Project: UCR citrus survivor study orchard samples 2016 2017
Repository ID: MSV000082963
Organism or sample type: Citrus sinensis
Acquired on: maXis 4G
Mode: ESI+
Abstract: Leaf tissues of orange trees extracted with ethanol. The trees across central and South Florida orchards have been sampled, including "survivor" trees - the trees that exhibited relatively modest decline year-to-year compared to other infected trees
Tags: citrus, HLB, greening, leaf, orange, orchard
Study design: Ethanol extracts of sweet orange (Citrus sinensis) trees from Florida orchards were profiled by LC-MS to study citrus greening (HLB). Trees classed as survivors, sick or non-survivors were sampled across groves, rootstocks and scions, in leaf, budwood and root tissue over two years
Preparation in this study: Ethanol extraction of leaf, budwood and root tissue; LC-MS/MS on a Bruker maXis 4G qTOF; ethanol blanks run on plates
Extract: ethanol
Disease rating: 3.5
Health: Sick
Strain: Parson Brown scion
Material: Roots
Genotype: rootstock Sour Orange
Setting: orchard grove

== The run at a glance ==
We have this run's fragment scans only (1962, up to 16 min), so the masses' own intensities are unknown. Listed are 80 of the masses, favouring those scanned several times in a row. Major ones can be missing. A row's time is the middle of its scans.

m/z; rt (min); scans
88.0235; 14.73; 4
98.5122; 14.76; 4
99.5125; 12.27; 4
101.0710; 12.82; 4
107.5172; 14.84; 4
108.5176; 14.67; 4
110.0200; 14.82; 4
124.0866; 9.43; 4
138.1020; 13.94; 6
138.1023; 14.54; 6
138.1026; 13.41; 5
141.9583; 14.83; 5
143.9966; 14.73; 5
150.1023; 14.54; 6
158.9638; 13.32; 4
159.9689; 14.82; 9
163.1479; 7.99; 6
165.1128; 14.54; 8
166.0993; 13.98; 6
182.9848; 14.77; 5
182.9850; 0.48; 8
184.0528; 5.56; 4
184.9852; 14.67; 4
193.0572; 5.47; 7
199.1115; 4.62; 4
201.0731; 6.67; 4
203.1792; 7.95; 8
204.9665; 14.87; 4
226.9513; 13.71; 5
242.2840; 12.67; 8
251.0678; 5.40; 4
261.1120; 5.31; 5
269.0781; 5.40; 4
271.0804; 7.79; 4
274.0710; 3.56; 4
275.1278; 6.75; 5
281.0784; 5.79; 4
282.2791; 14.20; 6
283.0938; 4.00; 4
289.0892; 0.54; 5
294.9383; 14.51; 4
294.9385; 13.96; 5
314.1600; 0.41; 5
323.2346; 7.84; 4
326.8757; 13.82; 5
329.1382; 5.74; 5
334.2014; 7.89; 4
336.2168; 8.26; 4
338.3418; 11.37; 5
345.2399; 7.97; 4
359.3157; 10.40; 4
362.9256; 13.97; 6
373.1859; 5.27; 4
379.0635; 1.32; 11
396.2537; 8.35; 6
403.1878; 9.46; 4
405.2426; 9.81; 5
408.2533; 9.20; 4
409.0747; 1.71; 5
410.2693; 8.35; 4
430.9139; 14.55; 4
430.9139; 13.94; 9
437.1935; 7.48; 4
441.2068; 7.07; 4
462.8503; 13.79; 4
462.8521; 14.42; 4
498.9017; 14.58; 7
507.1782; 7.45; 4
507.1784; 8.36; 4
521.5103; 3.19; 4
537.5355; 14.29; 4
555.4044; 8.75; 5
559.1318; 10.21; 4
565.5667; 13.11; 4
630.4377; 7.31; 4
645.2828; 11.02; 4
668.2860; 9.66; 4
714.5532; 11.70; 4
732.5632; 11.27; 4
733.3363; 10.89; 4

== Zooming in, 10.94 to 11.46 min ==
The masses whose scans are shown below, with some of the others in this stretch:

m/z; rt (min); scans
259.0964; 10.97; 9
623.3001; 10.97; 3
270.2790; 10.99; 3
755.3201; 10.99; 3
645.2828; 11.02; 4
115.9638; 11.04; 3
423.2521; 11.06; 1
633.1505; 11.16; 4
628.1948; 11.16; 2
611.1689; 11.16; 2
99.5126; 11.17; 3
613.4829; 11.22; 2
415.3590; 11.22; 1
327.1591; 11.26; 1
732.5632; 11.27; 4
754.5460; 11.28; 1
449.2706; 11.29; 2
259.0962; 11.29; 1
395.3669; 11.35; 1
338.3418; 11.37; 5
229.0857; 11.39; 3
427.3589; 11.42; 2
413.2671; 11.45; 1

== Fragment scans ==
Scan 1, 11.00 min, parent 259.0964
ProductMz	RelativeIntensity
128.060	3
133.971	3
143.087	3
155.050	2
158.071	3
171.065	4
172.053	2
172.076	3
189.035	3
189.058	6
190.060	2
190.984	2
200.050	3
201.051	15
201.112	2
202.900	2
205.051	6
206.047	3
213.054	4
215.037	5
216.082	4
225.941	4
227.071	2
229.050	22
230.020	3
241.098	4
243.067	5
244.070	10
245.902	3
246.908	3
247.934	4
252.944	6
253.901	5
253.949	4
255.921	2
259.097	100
The ion is C15H15O4+.

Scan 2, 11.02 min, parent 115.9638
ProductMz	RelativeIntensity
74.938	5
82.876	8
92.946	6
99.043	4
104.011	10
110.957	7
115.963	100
Likely inorganic or metal-containing ion. Confidence 0.80.

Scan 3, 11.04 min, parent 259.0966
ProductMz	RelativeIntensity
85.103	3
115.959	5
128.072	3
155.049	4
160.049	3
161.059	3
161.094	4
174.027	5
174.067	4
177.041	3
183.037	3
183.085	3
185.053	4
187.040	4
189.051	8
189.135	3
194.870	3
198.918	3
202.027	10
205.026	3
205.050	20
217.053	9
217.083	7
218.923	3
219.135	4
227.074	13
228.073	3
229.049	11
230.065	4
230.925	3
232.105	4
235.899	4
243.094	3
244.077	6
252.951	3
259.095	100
The ion is C15H15O4+.

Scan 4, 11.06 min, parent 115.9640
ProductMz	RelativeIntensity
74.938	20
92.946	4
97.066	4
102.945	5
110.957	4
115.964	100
Likely inorganic or metal-containing ion. This scan alone may not settle the call. Confidence 0.76.

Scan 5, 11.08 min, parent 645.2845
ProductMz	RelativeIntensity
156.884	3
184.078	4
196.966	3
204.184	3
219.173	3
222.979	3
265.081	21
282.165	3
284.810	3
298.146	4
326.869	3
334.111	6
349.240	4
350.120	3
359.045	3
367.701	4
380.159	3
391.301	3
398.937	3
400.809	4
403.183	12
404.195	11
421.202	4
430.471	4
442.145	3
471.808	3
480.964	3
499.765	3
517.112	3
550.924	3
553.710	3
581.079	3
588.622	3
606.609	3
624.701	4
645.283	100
The ion is C39H42NaO7+. Another ion of the same compound would help confirm this.

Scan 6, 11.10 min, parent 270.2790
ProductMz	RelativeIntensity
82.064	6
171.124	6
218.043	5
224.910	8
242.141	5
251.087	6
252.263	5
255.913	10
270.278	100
The ion is C17H36NO+. This scan alone may not settle the call.

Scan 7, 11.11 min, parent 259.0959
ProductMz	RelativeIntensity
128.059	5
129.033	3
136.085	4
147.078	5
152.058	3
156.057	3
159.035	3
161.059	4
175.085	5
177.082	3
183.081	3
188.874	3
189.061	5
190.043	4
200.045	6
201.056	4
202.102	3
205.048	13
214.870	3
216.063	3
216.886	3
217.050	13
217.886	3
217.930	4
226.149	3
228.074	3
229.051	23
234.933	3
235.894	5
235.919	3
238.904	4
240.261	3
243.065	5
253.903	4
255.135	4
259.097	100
The ion is C15H15O4+.

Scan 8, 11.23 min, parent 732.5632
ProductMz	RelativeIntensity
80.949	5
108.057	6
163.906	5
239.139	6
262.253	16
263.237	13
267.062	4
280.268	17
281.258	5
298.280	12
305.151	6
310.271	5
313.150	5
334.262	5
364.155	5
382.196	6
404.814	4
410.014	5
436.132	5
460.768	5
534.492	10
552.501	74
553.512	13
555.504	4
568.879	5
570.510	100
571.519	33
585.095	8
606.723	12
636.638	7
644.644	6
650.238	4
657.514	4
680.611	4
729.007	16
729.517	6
Likely the lipid HexCer 34:1;O4 (C40H77NO10, [M+H]+). Confidence 0.74.
Annotated peaks: 262.253: C18H32N+; 263.237: C18H31O+; 305.151: C21H21O2+; 310.271: C19H36NO2+; 313.150: C12H25O9+; 534.492: C34H64NO3+; 552.501: C34H66NO4+; 570.510: C34H68NO5+

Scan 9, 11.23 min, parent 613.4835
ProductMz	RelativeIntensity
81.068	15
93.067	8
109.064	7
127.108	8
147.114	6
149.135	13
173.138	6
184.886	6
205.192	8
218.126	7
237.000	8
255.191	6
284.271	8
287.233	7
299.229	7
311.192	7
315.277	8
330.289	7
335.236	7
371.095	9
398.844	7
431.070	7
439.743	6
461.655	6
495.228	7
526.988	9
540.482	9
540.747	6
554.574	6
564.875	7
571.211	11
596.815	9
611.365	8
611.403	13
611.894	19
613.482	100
The ion is C39H65O5+. This scan alone may not settle the call.

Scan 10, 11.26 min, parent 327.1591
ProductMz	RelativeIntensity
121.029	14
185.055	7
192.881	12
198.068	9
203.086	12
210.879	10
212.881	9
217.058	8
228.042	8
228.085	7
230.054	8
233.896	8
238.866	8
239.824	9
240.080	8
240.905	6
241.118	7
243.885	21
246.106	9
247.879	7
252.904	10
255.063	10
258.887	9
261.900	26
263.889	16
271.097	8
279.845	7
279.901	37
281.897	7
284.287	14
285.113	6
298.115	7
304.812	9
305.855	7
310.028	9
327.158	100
Tentative composition C20H23O4+.

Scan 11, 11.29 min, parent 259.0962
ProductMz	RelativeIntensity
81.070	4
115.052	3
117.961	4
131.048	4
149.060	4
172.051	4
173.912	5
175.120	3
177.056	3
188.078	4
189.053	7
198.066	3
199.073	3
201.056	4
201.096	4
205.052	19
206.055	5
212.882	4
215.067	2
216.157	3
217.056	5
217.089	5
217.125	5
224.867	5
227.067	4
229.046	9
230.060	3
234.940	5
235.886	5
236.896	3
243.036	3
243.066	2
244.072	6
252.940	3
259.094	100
Tentative composition C15H15O4+.

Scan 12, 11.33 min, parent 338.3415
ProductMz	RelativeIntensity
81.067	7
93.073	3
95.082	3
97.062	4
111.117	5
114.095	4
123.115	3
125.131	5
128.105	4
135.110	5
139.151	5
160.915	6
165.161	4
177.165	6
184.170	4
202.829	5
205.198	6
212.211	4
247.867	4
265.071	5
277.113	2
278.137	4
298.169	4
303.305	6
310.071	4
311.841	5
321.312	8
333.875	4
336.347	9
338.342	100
Tentative composition C22H44NO+.

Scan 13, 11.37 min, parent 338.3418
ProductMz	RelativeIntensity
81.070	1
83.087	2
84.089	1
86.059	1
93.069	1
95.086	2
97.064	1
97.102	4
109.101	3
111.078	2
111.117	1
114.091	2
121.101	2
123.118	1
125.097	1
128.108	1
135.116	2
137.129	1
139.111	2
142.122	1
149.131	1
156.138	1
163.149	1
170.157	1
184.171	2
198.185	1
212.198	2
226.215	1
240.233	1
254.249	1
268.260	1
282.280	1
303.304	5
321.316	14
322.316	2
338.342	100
Tentatively the lipid FA 22:1 amide (C22H43NO, [M+H]+). Confidence 0.51.
Annotated peaks: 81.070: C6H9+; 86.059: C4H8NO+; 93.069: C7H9+; 95.086: C7H11+; 97.064: C6H9O+; 97.102: C7H13+; 109.101: C8H13+; 111.117: C8H15+; 114.091: C6H12NO+; 121.101: C9H13+; 123.118: C9H15+; 128.108: C7H14NO+; 135.116: C10H15+; 139.111: C9H15O+; 142.122: C8H16NO+; 149.131: C11H17+; 156.138: C9H18NO+; 198.185: C12H24NO+; 226.215: C14H28NO+; 240.233: C15H30NO+ loss of C7H14; 254.249: C16H32NO+ loss of C6H12; 282.280: C18H36NO+ loss of C4H8; 303.304: C22H39+ loss of H2O + NH3; 321.316: C22H41O+ loss of NH3; 338.342: C22H44NO+ (precursor)

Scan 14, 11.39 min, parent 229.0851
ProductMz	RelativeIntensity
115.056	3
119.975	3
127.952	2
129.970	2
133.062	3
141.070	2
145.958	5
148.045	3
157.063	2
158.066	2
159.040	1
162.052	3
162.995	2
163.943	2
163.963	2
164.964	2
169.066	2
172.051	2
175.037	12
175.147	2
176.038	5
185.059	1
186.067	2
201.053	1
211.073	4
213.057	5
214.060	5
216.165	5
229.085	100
Tentative composition C14H13O3+.

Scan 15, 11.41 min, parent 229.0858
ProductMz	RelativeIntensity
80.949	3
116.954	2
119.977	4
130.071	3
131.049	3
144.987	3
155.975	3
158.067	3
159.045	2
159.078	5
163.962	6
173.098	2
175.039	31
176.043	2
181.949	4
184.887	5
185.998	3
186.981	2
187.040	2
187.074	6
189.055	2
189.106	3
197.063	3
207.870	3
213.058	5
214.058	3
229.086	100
The ion is C14H13O3+.

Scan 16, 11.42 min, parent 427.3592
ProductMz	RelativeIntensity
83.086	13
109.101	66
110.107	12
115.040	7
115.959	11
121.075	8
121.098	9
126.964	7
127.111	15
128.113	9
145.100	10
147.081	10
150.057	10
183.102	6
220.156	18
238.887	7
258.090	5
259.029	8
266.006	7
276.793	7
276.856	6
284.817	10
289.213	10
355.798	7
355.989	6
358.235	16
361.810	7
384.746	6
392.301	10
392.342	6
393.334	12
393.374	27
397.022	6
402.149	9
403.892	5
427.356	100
Tentative composition C29H47O2+. This scan alone may not settle the call.

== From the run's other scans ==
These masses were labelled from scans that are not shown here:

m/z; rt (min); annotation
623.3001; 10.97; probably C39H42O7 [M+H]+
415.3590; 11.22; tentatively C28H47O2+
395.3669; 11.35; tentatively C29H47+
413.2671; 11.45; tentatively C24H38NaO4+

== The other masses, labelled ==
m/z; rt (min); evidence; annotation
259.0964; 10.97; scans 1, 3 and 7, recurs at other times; probably C15H15O4+ (perhaps background, or a peak's tail)
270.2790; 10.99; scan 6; probably C17H36NO+
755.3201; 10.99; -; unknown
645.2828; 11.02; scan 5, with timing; probably [M+Na]+ of the molecule that gives 623.3001 (C39H42O7)
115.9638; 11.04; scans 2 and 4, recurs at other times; probably an inorganic or metal-containing ion (perhaps background, or a peak's tail)
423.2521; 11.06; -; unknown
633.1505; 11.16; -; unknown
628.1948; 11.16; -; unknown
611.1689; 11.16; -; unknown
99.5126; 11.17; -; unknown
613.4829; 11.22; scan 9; probably C39H65O5+
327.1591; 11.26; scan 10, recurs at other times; tentatively C20H23O4+ (perhaps background, or a peak's tail)
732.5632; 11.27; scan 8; likely HexCer 34:1;O4, C40H77NO10 [M+H]+
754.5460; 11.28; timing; probably [M+Na]+ of the molecule that gives 732.5632 (likely HexCer 34:1;O4)
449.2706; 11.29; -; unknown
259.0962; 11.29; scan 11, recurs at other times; tentatively C15H15O4+ (perhaps background, or a peak's tail)
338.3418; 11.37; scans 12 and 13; tentatively FA 22:1 amide, C22H43NO [M+H]+, usually a lab contaminant
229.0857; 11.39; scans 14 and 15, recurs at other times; tentatively C14H13O3+ (perhaps background, or a peak's tail)
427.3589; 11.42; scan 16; tentatively C29H47O2+

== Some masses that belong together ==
- At 10.97 min, 2 masses probably come from one molecule, C39H42O7: 623.3001 [M+H]+ and 645.2828 [M+Na]+.
- At 11.27 min, 2 masses probably come from one molecule, likely HexCer 34:1;O4 (C40H77NO10): 732.5632 [M+H]+ and 754.5460 [M+Na]+.